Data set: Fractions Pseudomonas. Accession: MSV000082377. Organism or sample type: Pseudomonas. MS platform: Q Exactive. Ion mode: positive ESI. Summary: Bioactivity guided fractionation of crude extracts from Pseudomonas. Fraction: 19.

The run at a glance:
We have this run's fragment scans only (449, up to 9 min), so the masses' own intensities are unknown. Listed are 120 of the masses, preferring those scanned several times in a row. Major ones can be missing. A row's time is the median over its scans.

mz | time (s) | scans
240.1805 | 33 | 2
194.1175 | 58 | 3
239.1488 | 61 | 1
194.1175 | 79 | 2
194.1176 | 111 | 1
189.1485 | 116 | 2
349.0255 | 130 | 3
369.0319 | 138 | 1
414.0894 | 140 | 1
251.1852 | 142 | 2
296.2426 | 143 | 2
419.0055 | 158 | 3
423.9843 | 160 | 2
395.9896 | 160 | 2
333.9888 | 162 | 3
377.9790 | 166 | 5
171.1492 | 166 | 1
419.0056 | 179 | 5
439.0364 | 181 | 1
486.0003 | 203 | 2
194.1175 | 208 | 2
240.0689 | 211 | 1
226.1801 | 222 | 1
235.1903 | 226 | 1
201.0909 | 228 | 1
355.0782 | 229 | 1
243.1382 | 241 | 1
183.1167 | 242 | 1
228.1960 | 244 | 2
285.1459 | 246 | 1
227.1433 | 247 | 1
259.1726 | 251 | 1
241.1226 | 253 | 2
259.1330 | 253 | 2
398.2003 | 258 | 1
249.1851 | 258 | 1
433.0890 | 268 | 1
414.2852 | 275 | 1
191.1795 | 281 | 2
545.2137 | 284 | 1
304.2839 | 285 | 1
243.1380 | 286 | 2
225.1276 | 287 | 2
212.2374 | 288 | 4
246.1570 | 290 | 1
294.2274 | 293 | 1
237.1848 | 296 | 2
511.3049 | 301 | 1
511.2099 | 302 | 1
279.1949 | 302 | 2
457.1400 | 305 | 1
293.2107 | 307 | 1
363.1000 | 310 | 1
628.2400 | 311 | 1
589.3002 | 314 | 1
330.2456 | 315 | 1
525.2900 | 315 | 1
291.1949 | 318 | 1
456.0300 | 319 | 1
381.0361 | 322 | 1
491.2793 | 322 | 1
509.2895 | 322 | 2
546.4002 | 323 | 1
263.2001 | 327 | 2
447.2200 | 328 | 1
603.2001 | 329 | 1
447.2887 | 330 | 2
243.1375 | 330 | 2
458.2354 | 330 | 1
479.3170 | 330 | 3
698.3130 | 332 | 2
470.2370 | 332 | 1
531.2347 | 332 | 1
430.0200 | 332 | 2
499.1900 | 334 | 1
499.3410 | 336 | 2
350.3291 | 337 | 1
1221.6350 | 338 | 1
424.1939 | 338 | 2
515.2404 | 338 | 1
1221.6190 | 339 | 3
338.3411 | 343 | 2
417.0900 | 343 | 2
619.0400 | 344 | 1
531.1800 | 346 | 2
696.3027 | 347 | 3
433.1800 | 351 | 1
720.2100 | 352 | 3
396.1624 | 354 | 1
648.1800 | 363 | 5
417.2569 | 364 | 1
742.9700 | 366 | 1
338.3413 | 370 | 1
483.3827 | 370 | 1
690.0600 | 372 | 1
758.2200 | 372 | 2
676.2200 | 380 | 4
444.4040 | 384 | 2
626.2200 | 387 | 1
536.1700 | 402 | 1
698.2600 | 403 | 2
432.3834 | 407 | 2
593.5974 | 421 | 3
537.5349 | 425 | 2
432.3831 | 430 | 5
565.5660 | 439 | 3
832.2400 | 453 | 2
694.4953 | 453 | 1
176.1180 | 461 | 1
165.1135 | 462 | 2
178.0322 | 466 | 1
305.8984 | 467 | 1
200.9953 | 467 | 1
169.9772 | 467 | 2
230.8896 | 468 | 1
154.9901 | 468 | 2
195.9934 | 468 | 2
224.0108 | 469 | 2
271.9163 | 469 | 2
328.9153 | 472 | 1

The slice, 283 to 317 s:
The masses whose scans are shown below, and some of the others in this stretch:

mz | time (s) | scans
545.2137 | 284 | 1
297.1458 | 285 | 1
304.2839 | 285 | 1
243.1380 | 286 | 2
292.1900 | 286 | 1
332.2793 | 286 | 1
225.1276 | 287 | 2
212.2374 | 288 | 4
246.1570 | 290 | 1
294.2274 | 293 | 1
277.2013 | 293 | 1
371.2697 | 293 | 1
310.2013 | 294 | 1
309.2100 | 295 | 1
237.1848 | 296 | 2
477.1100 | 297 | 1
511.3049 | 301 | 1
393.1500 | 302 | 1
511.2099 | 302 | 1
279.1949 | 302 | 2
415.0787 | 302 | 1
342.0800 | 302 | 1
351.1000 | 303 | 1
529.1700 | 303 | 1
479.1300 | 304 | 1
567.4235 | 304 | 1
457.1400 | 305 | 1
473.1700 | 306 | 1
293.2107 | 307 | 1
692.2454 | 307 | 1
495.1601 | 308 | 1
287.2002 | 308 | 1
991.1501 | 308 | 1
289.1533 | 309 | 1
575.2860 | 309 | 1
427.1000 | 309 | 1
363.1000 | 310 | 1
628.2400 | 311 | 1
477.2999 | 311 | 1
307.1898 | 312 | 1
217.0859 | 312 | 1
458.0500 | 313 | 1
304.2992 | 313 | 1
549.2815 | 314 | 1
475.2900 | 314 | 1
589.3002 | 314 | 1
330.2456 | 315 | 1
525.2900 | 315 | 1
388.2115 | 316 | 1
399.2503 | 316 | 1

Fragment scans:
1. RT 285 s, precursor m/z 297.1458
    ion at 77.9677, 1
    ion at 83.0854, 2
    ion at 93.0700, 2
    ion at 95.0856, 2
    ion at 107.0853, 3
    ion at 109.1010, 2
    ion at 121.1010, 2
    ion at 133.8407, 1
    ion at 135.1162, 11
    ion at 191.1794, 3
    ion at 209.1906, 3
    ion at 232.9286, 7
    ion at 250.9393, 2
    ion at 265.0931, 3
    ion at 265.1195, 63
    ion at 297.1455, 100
Ion C17H22NaO3+, likely [M+Na]+ of C17H22O3; structure open. This ion alone may not settle the call. (p = 0.92).
Annotated peaks: m/z 297.1455 C17H22NaO3+ (precursor); m/z 265.1195 C16H18NaO2+ (CH4O lost); m/z 135.1162 C10H15+ (C7H7NaO3 lost); m/z 107.0853 C8H11+ (C9H11NaO3 lost)

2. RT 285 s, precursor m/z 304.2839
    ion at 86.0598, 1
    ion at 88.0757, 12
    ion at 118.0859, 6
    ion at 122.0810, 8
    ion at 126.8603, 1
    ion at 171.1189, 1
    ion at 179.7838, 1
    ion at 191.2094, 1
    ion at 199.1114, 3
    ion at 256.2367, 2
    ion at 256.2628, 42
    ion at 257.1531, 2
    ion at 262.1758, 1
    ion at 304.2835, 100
Tentatively N,N-bis(2-hydroxyethyl)tridecan-1-amine oxide, CCCCCCCCCCCCC[N+]([O-])(CCO)CCO or a related isomer (C17H37NO3, [M+H]+). (p = 0.64). Class: Organonitrogen compounds.
Annotated peaks: m/z 304.2835 C17H38NO3+ (precursor); m/z 256.2628 C16H34NO+ (CH4O2 lost); m/z 122.0810 C4H12NO3+ (C13H26 lost); m/z 118.0859 C5H12NO2+ (C12H26O lost); m/z 88.0757 C4H10NO+

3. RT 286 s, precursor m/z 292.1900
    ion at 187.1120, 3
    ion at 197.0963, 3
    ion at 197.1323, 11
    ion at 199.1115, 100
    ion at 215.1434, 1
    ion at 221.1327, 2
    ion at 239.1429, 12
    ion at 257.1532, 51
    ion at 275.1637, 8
Comes out with scan 1, and together they fit one molecule, C17H22O3, as [M+Na]+ there and [M+NH4]+ here. That would make the ion C17H26NO3+.
Annotated peaks: m/z 275.1637 C17H23O3+ (NH3 lost); m/z 257.1532 C17H21O2+ (H2O + NH3 lost); m/z 239.1429 C17H19O+ (2 H2O + NH3 lost); m/z 199.1115 C14H15O+; m/z 197.1323 C15H17+

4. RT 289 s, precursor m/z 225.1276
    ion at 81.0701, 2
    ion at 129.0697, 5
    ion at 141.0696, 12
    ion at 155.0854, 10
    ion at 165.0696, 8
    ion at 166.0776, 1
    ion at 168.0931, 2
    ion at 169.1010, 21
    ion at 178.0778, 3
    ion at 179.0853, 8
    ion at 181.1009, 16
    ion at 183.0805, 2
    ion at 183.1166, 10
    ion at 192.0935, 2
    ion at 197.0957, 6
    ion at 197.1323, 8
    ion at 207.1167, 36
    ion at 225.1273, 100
Ion formula C16H17O+; adduct and structure open. (p = 0.99).
Annotated peaks: m/z 225.1273 C16H17O+ (precursor); m/z 207.1167 C16H15+ (H2O lost); m/z 197.1323 C15H17+ (CO lost); m/z 197.0957 C14H13O+ (C2H4 lost); m/z 183.1166 C14H15+ (C2H2O lost); m/z 183.0805 C13H11O+ (C3H6 lost); m/z 181.1009 C14H13+ (C2H4O lost); m/z 179.0853 C14H11+ (C2H6O lost); m/z 169.1010 C13H13+ (C3H4O lost); m/z 165.0696 C13H9+ (C3H8O lost); m/z 155.0854 C12H11+ (C4H6O lost); m/z 141.0696 C11H9+ (C5H8O lost); m/z 129.0697 C10H9+ (C6H8O lost); m/z 81.0701 C6H9+ (C10H8O lost)

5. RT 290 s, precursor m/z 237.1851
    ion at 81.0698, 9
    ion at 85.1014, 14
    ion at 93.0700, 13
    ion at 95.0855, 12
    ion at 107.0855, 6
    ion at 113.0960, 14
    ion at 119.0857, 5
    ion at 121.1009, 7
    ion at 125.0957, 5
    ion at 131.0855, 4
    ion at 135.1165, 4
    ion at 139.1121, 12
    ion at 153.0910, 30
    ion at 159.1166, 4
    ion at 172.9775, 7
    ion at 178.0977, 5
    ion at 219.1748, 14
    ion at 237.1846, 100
Ion formula C15H25O2+; adduct and structure open. (p = 1.00).
Annotated peaks: m/z 237.1846 C15H25O2+ (precursor); m/z 219.1748 C15H23O+ (H2O lost); m/z 159.1166 C12H15+; m/z 153.0910 C9H13O2+ (C6H12 lost); m/z 139.1121 C9H15O+ (C6H10O lost); m/z 135.1165 C10H15+ (C5H10O2 lost); m/z 125.0957 C8H13O+ (C7H12O lost); m/z 121.1009 C9H13+ (C6H12O2 lost); m/z 119.0857 C9H11+ (C6H14O2 lost); m/z 113.0960 C7H13O+ (C8H12O lost); m/z 107.0855 C8H11+ (C7H14O2 lost); m/z 95.0855 C7H11+ (C8H14O2 lost); m/z 93.0700 C7H9+ (C8H16O2 lost); m/z 85.1014 C6H13+ (C9H12O2 lost); m/z 81.0698 C6H9+ (C9H16O2 lost)

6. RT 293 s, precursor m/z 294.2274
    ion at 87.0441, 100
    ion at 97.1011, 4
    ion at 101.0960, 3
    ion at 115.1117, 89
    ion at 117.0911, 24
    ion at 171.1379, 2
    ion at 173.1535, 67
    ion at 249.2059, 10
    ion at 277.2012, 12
Ion C14H32NO5+, likely [M+NH4]+ of C14H28O5; structure open. (p = 0.98).
Annotated peaks: m/z 277.2012 C14H29O5+ (NH3 lost); m/z 249.2059 C13H29O4+ (CH3NO lost); m/z 173.1535 C10H21O2+ (C4H11NO3 lost); m/z 117.0911 C6H13O2+ (C8H19NO3 lost); m/z 115.1117 C7H15O+ (C7H17NO4 lost); m/z 97.1011 C7H13+; m/z 87.0441 C4H7O2+
Structure candidates for C14H28O5 [M+NH4]+, most likely first: 9% 2-[2-(2-butoxypropoxy)propoxy]propyl formate, CCCCOC(C)COC(C)COC(C)COC=O; 7% CCCCOCC(C)OCC(C)OCC(C)OC=O (in silico); 3% CCCCOCCCOCCCOCCCOC=O (in silico); 3% 2-[2-(2-butan-2-yloxypropoxy)propoxy]propyl formate, CCC(C)OC(C)COC(C)COC(C)COC=O; 78% none of these

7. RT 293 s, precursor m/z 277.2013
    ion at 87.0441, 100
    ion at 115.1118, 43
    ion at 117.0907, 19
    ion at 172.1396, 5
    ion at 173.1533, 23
Comes out with scan 6, and the two masses fit one molecule, C14H28O5, as [M+NH4]+ there and [M+H]+ here. So this ion is probably C14H29O5+.
Annotated peaks: m/z 173.1533 C10H21O2+ (C4H8O3 lost); m/z 117.0907 C6H13O2+ (C8H16O3 lost); m/z 115.1118 C7H15O+ (C7H14O4 lost); m/z 87.0441 C4H7O2+ (C10H22O3 lost)

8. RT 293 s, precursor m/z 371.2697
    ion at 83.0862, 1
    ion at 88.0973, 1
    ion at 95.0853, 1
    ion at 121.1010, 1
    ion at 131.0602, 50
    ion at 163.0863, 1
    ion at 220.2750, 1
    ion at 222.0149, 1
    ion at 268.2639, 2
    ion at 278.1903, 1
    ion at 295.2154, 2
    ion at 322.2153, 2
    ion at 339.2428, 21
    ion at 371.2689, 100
Best ion formula, uncertain: C23H35N2O2+. (p = 0.85).
Annotated peaks: m/z 371.2689 C23H35N2O2+ (precursor); m/z 339.2428 C22H31N2O+ (CH4O lost); m/z 322.2153 C22H28NO+; m/z 131.0602 C8H7N2+

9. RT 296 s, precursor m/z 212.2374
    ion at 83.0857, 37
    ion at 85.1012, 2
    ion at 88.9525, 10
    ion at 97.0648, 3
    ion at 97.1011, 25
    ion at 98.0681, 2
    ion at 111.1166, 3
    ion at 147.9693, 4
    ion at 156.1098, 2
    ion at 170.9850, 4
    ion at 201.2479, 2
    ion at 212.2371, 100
Ion formula C14H30N+; adduct and structure open. (p = 1.00).
Annotated peaks: m/z 212.2371 C14H30N+ (precursor); m/z 111.1166 C8H15+ (C6H15N lost); m/z 97.1011 C7H13+ (C7H17N lost); m/z 85.1012 C6H13+ (C8H17N lost); m/z 83.0857 C6H11+ (C8H19N lost)

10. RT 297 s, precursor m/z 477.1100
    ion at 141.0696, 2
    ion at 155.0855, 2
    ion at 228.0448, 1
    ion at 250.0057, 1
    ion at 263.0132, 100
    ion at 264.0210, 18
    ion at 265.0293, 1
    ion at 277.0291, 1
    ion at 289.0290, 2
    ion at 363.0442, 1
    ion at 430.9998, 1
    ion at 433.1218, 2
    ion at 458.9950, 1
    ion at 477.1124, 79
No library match. Ranked ion formulas (unconfirmed): C16H21N4O13+, score 0.11.

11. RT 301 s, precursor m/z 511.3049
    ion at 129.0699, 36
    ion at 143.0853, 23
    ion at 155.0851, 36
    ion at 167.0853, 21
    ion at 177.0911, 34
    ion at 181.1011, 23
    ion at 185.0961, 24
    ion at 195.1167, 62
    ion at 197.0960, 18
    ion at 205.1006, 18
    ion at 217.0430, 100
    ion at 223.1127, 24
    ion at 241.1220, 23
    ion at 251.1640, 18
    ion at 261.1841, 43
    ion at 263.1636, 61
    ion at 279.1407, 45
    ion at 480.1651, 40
Best ion formula, uncertain: C31H43O6+. A better scan would help confirm this. (p = 0.73).
Annotated peaks: m/z 263.1636 C16H23O3+; m/z 261.1841 C17H25O2+; m/z 251.1640 C15H23O3+; m/z 241.1220 C16H17O2+; m/z 223.1127 C16H15O+; m/z 205.1006 C16H13+; m/z 197.0960 C14H13O+; m/z 195.1167 C15H15+; m/z 185.0961 C13H13O+; m/z 181.1011 C14H13+; m/z 177.0911 C11H13O2+; m/z 167.0853 C13H11+; m/z 155.0851 C12H11+; m/z 143.0853 C11H11+; m/z 129.0699 C10H9+

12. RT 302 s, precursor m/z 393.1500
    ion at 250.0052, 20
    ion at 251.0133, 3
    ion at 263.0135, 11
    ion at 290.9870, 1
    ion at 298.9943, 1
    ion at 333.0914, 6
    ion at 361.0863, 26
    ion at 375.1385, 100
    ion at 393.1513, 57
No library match. Ranked ion formulas (unconfirmed): C24H22FO4+, score 0.22. Precursor loses H2O to 375.1385.

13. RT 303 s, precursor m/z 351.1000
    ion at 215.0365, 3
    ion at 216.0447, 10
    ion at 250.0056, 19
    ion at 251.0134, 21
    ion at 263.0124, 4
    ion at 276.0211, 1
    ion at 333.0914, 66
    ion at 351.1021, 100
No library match. Ranked ion formulas (unconfirmed): C19H16ClN4O+, score 0.60. Top candidate: [M+H]+ of C19H15ClN4O. Under C19H16ClN4O+: assigned product ions: 333.0914 C19H14ClN4+, 215.0365 C12H8ClN2+.

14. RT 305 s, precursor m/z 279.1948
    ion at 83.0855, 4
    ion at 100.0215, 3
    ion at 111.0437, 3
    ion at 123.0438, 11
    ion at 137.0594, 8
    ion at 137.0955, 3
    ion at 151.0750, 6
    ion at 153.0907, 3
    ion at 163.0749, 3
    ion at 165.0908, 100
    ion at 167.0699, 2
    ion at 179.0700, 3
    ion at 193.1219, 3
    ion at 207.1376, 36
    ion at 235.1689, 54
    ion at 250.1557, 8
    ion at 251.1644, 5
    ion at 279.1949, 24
Ion C17H27O3+, likely [M+H]+ of C17H26O3; structure open. (p = 0.86).
Annotated peaks: m/z 279.1949 C17H27O3+ (precursor); m/z 251.1644 C15H23O3+ (C2H4 lost); m/z 235.1689 C15H23O2+ (C2H4O lost); m/z 207.1376 C13H19O2+ (C4H8O lost); m/z 165.0908 C10H13O2+ (C7H14O lost); m/z 151.0750 C9H11O2+ (C8H16O lost); m/z 137.0594 C8H9O2+ (C9H18O lost); m/z 123.0438 C7H7O2+ (C10H20O lost); m/z 83.0855 C6H11+ (C11H16O3 lost)

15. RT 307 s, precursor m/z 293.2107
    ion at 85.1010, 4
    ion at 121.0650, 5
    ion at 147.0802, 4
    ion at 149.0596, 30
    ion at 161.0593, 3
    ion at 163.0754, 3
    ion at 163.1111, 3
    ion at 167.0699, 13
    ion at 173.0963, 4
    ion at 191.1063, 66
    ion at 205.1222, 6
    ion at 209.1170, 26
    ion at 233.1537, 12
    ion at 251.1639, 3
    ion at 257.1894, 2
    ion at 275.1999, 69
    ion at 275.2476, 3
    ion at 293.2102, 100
Ion formula C18H29O3+; adduct and structure open. (p = 0.99).
Annotated peaks: m/z 293.2102 C18H29O3+ (precursor); m/z 275.1999 C18H27O2+ (H2O lost); m/z 251.1639 C15H23O3+ (C3H6 lost); m/z 233.1537 C15H21O2+ (C3H8O lost); m/z 209.1170 C12H17O3+ (C6H12 lost); m/z 205.1222 C13H17O2+ (C5H12O lost); m/z 191.1063 C12H15O2+ (C6H14O lost); m/z 167.0699 C9H11O3+ (C9H18 lost); m/z 163.1111 C11H15O+ (C7H14O2 lost); m/z 149.0596 C9H9O2+ (C9H20O lost); m/z 147.0802 C10H11O+ (C8H18O2 lost); m/z 121.0650 C8H9O+ (C10H20O2 lost); m/z 85.1010 C6H13+

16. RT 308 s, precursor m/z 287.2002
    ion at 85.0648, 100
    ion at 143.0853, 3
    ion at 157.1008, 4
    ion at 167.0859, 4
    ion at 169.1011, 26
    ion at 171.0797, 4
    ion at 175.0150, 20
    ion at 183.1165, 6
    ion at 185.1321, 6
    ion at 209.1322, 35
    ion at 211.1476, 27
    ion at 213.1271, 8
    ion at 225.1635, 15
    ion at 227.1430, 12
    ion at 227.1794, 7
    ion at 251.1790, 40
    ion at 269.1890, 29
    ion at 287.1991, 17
Ion formula C19H27O2+; adduct and structure open. (p = 0.99).
Annotated peaks: m/z 287.1991 C19H27O2+ (precursor); m/z 269.1890 C19H25O+ (H2O lost); m/z 251.1790 C19H23+ (2 H2O lost); m/z 227.1794 C17H23+ (C2H4O2 lost); m/z 227.1430 C16H19O+ (C3H8O lost); m/z 225.1635 C17H21+ (C2H6O2 lost); m/z 213.1271 C15H17O+ (C4H10O lost); m/z 211.1476 C16H19+ (C3H8O2 lost); m/z 209.1322 C16H17+; m/z 185.1321 C14H17+ (C5H10O2 lost); m/z 183.1165 C14H15+ (C5H12O2 lost); m/z 171.0797 C12H11O+ (C7H16O lost); m/z 169.1011 C13H13+ (C6H14O2 lost); m/z 157.1008 C12H13+ (C7H14O2 lost); m/z 85.0648 C5H9O+

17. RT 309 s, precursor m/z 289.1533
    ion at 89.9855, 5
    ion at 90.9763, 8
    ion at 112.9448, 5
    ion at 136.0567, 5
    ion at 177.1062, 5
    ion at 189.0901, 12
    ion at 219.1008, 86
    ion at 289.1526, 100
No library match. Ranked ion formulas (unconfirmed): C16H21N2O3+, score 0.08.

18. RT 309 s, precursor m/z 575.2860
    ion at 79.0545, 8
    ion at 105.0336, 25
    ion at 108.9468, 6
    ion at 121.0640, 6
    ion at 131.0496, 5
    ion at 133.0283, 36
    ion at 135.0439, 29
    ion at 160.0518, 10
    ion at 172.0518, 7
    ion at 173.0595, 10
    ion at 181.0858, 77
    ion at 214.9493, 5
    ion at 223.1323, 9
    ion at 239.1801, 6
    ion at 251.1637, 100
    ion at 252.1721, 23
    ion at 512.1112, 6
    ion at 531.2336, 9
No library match. Ranked ion formulas (unconfirmed): C31H43O10+, score 0.75. Top candidate: [M+H]+ of C31H42O10. Under C31H43O10+: peaks explained: 251.1637 C15H23O3+, 239.1801 C18H23+, 223.1323 C13H19O3+, 181.0858 C10H13O3+, 173.0595 C11H9O2+, 135.0439 C8H7O2+, 133.0283 C8H5O2+, 131.0496 C9H7O+, 121.0640 C8H9O+, 105.0336 C7H5O+, 79.0545 C6H7+.

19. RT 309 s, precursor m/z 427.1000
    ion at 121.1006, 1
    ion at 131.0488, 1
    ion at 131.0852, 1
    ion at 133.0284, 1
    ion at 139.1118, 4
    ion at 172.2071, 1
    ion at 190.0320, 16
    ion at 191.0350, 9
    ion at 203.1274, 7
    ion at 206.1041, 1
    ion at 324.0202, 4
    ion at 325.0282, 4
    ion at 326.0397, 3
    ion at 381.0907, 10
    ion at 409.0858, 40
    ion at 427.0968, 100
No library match. Ranked ion formulas (unconfirmed): C18H22FN2O5P2+, score 0.16. Fragments with one fitting formula: 139.1118 C9H15O+.

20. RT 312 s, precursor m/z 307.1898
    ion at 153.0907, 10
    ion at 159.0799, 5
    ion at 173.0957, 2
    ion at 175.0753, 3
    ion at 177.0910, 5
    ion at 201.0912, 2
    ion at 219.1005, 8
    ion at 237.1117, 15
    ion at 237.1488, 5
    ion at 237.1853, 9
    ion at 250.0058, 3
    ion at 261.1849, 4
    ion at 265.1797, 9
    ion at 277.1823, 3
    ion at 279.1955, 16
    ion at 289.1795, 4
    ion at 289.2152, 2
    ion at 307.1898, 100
Ion formula C18H27O4+; adduct and structure open. (p = 0.95).
Annotated peaks: m/z 307.1898 C18H27O4+ (precursor); m/z 289.1795 C18H25O3+ (H2O lost); m/z 279.1955 C17H27O3+ (CO lost); m/z 265.1797 C16H25O3+ (C2H2O lost); m/z 261.1849 C17H25O2+ (CH2O2 lost); m/z 237.1853 C15H25O2+ (C3H2O2 lost); m/z 237.1488 C14H21O3+ (C4H6O lost); m/z 237.1117 C13H17O4+ (C5H10 lost); m/z 219.1005 C13H15O3+ (C5H12O lost); m/z 177.0910 C11H13O2+ (C7H14O2 lost); m/z 175.0753 C11H11O2+ (C7H16O2 lost); m/z 173.0957 C12H13O+ (C6H14O3 lost); m/z 159.0799 C11H11O+ (C7H16O3 lost); m/z 153.0907 C9H13O2+ (C9H14O2 lost)

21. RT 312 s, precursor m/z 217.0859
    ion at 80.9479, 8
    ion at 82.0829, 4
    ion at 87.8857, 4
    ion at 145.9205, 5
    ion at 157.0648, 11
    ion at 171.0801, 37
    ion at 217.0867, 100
Ion C13H13O3+, likely [M+H]+ of C13H12O3; structure open. (p = 0.95).
Annotated peaks: m/z 217.0867 C13H13O3+ (precursor); m/z 171.0801 C12H11O+ (CH2O2 lost); m/z 157.0648 C11H9O+ (C2H4O2 lost)
Structure candidates for C13H12O3 [M+H]+, most likely first: 5% O-desmethyl-naproxen, CC(C(=O)O)c1ccc2cc(O)ccc2c1; 5% 2-(naphthalen-2-yloxy)propanoic acid, CC(Oc1ccc2ccccc2c1)C(=O)O; 90% none of these

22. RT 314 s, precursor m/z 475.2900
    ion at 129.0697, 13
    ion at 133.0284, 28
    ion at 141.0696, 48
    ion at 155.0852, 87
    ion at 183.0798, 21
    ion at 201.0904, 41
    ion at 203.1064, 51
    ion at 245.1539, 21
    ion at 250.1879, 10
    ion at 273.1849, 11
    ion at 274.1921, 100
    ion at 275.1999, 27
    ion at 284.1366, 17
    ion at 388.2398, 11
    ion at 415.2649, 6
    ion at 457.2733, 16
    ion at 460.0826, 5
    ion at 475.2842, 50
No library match. No confident formula. Fragments with one fitting formula: 155.0852 C12H11+, 141.0696 C11H9+, 129.0697 C10H9+.

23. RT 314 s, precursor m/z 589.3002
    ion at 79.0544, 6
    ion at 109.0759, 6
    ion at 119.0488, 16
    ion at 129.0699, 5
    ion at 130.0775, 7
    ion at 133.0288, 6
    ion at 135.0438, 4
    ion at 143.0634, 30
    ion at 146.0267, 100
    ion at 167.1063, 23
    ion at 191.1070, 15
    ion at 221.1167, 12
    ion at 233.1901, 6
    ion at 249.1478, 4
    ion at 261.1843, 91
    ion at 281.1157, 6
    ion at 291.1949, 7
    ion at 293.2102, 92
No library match. No confident formula. Fragments with one fitting formula: 129.0699 C10H9+, 109.0759 C6H9N2+, 79.0544 C6H7+.

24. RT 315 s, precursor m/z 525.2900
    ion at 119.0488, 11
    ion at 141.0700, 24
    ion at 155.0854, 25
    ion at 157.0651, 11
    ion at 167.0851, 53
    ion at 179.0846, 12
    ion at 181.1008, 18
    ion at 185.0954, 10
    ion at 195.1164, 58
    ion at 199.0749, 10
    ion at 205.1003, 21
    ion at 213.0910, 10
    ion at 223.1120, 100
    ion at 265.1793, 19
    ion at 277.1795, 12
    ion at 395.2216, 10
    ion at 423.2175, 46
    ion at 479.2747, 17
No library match. No confident formula. Fragments with one fitting formula: 155.0854 C12H11+, 141.0700 C11H9+.

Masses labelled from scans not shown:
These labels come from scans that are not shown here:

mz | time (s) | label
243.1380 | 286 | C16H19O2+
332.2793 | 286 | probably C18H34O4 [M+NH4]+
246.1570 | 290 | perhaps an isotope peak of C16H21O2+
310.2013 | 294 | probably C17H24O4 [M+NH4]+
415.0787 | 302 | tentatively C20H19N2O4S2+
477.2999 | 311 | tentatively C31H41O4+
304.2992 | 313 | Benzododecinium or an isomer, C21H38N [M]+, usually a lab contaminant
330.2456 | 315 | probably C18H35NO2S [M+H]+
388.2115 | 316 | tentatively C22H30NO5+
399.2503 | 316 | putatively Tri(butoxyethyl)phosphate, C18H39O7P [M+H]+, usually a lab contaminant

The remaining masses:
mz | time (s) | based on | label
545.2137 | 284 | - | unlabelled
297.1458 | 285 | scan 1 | probably C17H22O3 [M+Na]+
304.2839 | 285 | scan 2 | tentatively N,N-bis(2-hydroxyethyl)tridecan-1-amine oxide or an isomer, C17H37NO3 [M+H]+, usually a lab contaminant
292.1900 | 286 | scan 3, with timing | probably [M+NH4]+ of the molecule that gives 297.1458 (C17H22O3)
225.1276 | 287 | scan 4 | C16H17O+
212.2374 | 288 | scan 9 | C14H30N+
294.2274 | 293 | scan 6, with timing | probably [M+NH4]+ of the molecule that gives 277.2013 (C14H28O5)
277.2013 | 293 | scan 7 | probably C14H28O5 [M+H]+
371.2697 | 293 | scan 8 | tentatively C23H35N2O2+
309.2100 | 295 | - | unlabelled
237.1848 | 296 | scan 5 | C15H25O2+
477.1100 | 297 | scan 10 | unlabelled
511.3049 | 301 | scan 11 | tentatively C31H43O6+
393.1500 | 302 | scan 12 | unlabelled
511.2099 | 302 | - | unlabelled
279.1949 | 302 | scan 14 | probably C17H26O3 [M+H]+
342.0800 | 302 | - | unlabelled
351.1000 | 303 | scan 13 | unlabelled
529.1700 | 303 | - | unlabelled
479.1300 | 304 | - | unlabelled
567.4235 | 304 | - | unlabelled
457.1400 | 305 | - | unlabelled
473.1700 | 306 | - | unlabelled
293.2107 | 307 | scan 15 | C18H29O3+
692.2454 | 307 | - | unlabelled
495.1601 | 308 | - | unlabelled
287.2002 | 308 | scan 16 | C19H27O2+
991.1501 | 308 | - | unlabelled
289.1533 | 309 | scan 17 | unlabelled
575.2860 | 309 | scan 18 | unlabelled
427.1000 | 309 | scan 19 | unlabelled
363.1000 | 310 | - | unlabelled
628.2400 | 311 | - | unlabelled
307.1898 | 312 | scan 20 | C18H27O4+
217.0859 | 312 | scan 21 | probably C13H12O3 [M+H]+
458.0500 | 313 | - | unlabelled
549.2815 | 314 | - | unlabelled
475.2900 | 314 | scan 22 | unlabelled
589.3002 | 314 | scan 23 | unlabelled
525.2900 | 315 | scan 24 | unlabelled

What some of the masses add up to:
- At 285 s, 2 masses probably come from one molecule, C17H22O3: 297.1458 [M+Na]+ and 292.1900 [M+NH4]+.
- At 293 s, 2 masses probably come from one molecule, C14H28O5: 277.2013 [M+H]+ and 294.2274 [M+NH4]+.